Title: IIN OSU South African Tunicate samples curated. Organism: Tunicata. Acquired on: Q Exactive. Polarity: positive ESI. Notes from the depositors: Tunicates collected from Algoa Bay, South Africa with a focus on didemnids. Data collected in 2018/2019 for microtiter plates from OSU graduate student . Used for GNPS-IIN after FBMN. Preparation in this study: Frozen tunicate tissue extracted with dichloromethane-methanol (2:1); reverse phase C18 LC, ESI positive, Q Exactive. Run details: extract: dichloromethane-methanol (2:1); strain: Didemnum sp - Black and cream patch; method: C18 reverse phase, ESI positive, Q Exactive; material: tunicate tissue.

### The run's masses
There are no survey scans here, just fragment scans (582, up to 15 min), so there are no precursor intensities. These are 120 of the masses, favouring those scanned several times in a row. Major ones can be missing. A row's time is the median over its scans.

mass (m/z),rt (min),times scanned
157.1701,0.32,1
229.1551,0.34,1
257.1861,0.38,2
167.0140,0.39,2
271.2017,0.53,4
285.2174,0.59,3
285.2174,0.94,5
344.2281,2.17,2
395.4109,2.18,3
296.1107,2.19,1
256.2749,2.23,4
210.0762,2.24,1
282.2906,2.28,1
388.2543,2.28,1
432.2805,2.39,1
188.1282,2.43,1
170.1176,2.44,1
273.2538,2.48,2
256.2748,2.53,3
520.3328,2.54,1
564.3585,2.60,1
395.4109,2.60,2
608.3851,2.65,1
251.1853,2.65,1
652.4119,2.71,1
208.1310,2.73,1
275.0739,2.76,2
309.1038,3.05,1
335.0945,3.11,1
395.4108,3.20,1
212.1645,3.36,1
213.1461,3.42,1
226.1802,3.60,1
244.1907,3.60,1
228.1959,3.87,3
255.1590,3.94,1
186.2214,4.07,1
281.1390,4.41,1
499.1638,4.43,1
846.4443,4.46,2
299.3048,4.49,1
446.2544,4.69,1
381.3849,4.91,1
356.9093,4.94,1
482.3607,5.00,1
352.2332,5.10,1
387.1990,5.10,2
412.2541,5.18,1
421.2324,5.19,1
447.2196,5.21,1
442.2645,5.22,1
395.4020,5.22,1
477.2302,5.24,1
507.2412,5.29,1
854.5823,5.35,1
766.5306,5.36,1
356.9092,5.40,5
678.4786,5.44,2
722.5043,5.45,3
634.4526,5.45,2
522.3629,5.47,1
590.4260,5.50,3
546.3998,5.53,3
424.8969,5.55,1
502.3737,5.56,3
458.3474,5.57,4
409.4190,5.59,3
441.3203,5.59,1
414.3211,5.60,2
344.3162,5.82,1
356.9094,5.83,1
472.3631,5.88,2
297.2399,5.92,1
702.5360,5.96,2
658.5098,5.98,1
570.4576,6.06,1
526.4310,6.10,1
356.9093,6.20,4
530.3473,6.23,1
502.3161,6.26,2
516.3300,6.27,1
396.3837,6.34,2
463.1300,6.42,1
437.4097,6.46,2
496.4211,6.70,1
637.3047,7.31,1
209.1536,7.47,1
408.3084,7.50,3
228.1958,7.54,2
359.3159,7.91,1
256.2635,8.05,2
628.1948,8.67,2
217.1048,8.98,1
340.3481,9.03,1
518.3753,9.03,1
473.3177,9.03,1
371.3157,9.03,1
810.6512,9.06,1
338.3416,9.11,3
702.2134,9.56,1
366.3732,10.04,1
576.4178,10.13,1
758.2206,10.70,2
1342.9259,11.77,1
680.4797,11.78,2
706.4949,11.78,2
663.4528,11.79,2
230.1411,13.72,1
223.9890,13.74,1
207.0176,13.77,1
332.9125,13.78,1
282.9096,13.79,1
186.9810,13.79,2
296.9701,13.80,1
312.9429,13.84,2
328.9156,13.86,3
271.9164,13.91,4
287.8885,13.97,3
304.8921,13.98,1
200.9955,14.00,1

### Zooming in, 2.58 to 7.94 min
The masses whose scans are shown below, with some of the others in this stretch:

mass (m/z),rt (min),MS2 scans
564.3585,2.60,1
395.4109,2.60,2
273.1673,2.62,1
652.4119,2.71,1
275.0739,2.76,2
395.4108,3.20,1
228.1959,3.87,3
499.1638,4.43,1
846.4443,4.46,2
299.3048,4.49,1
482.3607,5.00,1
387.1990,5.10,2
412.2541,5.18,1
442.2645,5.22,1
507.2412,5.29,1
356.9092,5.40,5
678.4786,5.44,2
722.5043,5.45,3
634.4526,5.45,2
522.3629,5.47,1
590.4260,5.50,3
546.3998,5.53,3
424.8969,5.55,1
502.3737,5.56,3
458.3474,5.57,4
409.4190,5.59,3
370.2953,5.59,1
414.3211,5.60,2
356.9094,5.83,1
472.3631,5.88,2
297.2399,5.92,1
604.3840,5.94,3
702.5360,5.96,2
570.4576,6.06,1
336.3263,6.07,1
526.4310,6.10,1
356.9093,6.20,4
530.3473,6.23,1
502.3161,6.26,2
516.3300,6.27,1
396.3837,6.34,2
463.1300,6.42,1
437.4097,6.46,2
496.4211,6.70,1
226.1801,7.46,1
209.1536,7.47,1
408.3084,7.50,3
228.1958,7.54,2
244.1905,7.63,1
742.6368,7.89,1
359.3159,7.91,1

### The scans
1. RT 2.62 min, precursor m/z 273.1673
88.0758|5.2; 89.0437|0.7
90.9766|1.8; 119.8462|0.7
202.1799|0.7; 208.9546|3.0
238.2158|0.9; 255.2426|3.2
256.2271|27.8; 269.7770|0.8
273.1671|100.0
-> Ion formula C12H26NaO5+; adduct and structure open. Another ion of the same compound would help confirm this.

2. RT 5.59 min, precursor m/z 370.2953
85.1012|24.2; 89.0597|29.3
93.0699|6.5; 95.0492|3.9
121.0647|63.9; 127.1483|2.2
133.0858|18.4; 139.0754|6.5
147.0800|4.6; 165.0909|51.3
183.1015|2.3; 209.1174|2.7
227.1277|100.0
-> Peaks explained: 227.1277 C12H19O4+, 165.0909 C10H13O2+, 139.0754 C8H11O2+, 121.0647 C8H9O+, 93.0699 C7H9+, 85.1012 C6H13+. Likely formula C21H36O4 ([M+NH4]+, ion C21H40NO4+). Likely class: Phenol ethers.
Possible structures for C21H36O4 [M+NH4]+ (probability): CCCCCCC(C)(C)c1ccc(OCCOCCOCCO)cc1 29% | something else 71%

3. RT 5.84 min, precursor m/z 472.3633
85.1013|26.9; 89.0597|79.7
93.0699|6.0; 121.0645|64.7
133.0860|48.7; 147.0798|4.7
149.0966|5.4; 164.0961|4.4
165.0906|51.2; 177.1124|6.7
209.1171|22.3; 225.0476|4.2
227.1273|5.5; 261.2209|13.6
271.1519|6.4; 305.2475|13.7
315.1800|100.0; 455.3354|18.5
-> Ion formula C26H50NO6+; adduct and structure open.

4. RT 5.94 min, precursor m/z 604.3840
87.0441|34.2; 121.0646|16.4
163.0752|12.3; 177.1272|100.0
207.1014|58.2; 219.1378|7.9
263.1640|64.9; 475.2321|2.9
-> Ion formula C34H54NO8+; adduct and structure open. Likely class: Benzene and substituted derivatives.

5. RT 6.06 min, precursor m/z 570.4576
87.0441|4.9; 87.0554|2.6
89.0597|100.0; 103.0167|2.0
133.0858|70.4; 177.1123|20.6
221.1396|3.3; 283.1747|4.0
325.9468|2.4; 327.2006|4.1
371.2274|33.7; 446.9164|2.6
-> Likely formula C29H60O9 ([M+NH4]+, ion C29H64NO9+). Likely class: Organooxygen compounds.
Possible structures for C29H60O9 [M+NH4]+ (probability): CCCCCCCCCCCC(C)OCCOCCOCCOCCOCCOCCOCCOCCO 26% | CCCCCCCCCCCCCOCCOCCOCCOCCOCCOCCOCCOCCO 14% | CCCCCCCCCCC(CC)OCCOCCOCCOCCOCCOCCOCCOCCO (in silico) 4% | CCCCCCC(CCCCCC)OCCOCCOCCOCCOCCOCCOCCOCCO (in silico) 3% | something else 53%

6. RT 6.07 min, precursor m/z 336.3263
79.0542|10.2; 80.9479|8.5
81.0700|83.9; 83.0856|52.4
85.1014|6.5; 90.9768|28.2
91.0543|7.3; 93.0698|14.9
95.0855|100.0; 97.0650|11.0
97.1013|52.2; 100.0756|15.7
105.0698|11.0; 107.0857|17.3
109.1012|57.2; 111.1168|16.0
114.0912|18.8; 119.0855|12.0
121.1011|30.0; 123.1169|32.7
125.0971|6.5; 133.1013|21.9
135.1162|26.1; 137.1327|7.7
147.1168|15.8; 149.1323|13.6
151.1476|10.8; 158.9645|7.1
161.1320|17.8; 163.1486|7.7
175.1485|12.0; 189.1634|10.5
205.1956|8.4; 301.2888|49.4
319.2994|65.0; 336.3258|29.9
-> Fragment formulas: 319.2994 C22H39O+, 95.0855 C7H11+, 81.0700 C6H9+. Likely formula C22H41NO ([M+H]+, ion C22H42NO+).

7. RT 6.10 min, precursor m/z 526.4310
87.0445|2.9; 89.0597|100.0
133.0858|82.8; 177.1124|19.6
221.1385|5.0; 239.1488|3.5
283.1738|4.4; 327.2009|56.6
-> Likely formula C27H56O8 ([M+NH4]+, ion C27H60NO8+). Likely class: Organooxygen compounds.
Possible structures for C27H56O8 [M+NH4]+ (probability): CCCCCCCCCCCCCOCCOCCOCCOCCOCCOCCOCCO 19% | CCCCCCCCCCCC(C)OCCOCCOCCOCCOCCOCCOCCO (in silico) 10% | something else 71%

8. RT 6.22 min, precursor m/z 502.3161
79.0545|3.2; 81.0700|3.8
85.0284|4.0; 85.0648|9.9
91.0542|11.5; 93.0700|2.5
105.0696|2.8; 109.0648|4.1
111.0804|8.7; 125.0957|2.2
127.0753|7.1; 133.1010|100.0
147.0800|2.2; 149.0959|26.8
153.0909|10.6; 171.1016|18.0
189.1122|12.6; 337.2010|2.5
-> C29H40O6, [M+NH4]+: C1(CCC)OC(c2ccc(CCC)cc2)OC2C(C(O)CO)OC(c3ccc(CCC)cc3)OC12 or an isomer (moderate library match).

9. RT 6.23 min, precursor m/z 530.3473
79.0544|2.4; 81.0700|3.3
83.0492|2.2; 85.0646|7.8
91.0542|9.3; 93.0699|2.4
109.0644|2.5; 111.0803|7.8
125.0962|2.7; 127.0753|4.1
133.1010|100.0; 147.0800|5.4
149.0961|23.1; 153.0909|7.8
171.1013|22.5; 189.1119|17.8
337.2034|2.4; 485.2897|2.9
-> Ion formula C31H48NO6+; adduct and structure open.

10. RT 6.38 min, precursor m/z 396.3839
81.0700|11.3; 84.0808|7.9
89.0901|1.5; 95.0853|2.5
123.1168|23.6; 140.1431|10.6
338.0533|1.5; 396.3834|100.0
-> Likely formula C25H49NO2 ([M+H]+, ion C25H50NO2+).
Possible structures for C25H49NO2 [M+H]+ (probability): (2,2,6,6-tetramethylpiperidin-4-yl) hexadecanoate, CCCCCCCCCCCCCCCC(=O)OC1CC(C)(C)NC(C)(C)C1 46% | something else 54%

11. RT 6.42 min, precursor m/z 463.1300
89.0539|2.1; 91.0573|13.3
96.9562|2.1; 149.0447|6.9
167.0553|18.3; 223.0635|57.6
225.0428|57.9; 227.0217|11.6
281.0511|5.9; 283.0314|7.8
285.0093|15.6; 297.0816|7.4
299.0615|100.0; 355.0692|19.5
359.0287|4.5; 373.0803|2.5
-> Likely siloxane background ion.

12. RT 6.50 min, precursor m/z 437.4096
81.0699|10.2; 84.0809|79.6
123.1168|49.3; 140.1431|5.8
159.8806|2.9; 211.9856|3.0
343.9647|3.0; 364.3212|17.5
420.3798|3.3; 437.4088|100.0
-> Assigned product ions: 364.3212 C23H42NO2+, 123.1168 C9H15+, 84.0809 C5H10N+. Likely formula C27H52N2O2 ([M+H]+, ion C27H53N2O2+).
Possible structures for C27H52N2O2 [M+H]+ (probability): CCCCCCCCCCCCCCCCC(=O)C(=O)NC1CC(C)(C)NC(C)(C)C1 (in silico) 13% | CCCCCCC(O)CC=CCCCCCCCC(=O)NC1CC(C)(C)NC(C)(C)C1 (in silico) 7% | something else 80%

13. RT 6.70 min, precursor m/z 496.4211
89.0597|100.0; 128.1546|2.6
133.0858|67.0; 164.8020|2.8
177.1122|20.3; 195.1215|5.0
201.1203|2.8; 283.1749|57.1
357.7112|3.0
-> Likely formula C26H54O7 ([M+NH4]+, ion C26H58NO7+). Likely class: Organooxygen compounds.

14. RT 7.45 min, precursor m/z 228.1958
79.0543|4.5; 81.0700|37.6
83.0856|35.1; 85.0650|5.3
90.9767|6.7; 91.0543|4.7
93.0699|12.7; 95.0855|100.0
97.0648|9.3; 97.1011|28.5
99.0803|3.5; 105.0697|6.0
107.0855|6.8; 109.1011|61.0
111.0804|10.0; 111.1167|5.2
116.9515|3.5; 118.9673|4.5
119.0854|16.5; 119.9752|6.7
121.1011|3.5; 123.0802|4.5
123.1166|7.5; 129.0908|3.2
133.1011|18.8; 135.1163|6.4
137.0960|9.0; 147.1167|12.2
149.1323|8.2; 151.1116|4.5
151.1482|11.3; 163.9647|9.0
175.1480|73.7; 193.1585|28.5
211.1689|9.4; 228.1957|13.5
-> Ion formula C13H26NO2+; adduct and structure open. Likely class: Fatty Acyls.

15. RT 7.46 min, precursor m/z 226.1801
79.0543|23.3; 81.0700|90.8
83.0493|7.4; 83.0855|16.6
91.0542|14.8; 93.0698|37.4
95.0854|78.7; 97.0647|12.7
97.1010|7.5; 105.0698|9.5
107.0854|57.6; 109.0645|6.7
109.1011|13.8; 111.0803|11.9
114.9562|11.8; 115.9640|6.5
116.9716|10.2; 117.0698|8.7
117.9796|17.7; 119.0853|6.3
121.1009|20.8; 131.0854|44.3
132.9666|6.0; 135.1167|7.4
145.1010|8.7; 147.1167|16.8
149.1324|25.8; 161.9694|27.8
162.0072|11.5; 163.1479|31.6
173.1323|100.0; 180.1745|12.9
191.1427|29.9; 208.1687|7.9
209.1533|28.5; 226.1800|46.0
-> Fragment formulas: 173.1323 C13H17+, 107.0854 C8H11+, 95.0854 C7H11+, 81.0700 C6H9+. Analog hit: Brassylic acid | O=C(O)CCCCCCCCCCCC(=O)O | [M+H-H2O]+ | delta -0.9840 | +HN -O. That gives C13H24NO2+. Treat the relationship as a lead only.

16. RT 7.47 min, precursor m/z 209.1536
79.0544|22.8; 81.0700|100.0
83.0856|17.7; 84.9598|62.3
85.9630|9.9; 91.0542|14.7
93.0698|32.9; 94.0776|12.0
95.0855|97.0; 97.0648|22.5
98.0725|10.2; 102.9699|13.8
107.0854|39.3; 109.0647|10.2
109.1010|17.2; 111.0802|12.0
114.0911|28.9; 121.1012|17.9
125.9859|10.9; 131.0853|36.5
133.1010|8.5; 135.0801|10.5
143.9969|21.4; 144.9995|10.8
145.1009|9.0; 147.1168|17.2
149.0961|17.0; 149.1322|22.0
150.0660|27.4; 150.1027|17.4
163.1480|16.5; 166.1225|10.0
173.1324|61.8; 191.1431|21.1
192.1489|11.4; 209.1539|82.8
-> Ion formula C13H21O2+; adduct and structure open.

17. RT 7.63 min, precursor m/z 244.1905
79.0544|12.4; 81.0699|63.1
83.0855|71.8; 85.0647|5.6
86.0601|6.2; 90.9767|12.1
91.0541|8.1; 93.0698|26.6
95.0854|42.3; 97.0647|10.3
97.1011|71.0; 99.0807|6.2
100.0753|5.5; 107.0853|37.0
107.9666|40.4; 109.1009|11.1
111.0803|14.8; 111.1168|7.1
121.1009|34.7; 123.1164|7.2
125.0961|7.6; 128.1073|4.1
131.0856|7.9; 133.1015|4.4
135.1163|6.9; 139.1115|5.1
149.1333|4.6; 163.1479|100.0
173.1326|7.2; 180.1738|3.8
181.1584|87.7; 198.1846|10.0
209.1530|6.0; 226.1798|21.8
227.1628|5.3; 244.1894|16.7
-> Ion formula C13H26NO3+; adduct and structure open.

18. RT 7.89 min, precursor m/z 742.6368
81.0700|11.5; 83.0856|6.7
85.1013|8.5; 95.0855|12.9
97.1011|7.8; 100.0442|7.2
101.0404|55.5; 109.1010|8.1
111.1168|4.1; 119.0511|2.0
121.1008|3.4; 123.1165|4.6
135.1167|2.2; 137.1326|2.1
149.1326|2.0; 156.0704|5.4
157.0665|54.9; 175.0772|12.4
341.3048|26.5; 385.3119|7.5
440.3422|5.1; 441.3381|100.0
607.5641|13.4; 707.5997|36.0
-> Fragments are those of a diacylglycerol. Mass fits DG 18:0_26:6, C47H80O5, as [M+NH4]+.

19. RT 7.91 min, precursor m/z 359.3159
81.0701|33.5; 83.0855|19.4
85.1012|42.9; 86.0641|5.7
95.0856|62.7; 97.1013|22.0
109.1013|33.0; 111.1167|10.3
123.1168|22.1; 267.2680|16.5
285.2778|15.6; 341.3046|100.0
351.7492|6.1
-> Level 3: C21H42O4 | [M+H]+ | MG 18:0 or isomer. Branching and the place of the chain on the backbone are not determined. Compound class: monoacylglycerol.

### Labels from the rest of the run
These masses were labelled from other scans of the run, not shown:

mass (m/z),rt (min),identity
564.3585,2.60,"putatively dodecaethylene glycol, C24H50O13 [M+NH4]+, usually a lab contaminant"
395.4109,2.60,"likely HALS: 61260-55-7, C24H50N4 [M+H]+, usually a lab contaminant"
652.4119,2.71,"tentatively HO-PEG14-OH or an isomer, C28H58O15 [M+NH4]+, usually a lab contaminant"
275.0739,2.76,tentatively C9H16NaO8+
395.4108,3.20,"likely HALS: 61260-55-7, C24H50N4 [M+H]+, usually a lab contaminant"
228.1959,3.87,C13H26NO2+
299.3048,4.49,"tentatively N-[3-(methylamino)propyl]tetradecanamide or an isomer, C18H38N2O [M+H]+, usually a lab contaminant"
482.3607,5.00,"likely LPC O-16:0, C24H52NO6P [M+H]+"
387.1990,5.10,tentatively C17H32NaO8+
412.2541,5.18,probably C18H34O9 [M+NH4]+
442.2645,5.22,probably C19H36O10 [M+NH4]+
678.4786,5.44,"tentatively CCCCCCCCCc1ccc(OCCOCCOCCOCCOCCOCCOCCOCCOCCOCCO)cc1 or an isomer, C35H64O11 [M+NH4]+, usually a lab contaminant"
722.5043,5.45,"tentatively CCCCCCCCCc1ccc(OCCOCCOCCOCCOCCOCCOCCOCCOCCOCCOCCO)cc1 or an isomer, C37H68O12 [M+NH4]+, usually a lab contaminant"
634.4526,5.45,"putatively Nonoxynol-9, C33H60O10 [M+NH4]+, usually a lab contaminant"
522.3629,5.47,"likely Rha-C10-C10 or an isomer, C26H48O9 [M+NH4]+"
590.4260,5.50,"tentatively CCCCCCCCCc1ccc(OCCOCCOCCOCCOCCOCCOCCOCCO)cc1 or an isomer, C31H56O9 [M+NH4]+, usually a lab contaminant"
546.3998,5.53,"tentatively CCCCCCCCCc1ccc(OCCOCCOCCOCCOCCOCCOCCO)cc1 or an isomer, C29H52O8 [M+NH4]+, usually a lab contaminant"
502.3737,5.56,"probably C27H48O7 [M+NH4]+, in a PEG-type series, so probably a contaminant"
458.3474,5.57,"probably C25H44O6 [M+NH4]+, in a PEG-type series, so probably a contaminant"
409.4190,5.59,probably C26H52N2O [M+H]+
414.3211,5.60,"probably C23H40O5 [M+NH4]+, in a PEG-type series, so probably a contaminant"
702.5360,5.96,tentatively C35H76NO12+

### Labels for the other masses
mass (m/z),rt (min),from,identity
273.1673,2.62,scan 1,probably C12H26NaO5+
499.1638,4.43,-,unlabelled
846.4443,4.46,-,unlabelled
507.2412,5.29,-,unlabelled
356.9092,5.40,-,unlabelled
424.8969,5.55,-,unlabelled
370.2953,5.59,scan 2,"probably C21H36O4 [M+NH4]+, in a PEG-type series, so probably a contaminant"
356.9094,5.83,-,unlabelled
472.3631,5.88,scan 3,C26H50NO6+
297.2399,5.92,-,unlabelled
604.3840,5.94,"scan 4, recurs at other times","C34H54NO8+ (perhaps background, or a peak's tail)"
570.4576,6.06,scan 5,probably C29H60O9 [M+NH4]+
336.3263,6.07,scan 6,probably C22H41NO [M+H]+
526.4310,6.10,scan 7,probably C27H56O8 [M+NH4]+
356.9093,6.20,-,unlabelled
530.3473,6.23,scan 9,C31H48NO6+
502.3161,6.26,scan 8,"tentatively CCCc1ccc(C2OC(C(O)CO)C3OC(c4ccc(CCC)cc4)OC(CCC)C3O2)cc1 or an isomer, C29H40O6 [M+NH4]+"
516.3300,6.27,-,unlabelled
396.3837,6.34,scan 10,probably C25H49NO2 [M+H]+
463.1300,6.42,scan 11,probably a siloxane background ion
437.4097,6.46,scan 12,probably C27H52N2O2 [M+H]+
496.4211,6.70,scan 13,probably C26H54O7 [M+NH4]+
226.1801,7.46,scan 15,C13H24NO2+
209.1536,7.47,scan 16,C13H21O2+
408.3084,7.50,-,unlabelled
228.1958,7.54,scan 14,C13H26NO2+
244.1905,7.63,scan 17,C13H26NO3+
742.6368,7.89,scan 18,"DG 18:0_26:6, C47H80O5 [M+NH4]+"
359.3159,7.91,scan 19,"tentatively MG 18:0 or an isomer, C21H42O4 [M+H]+"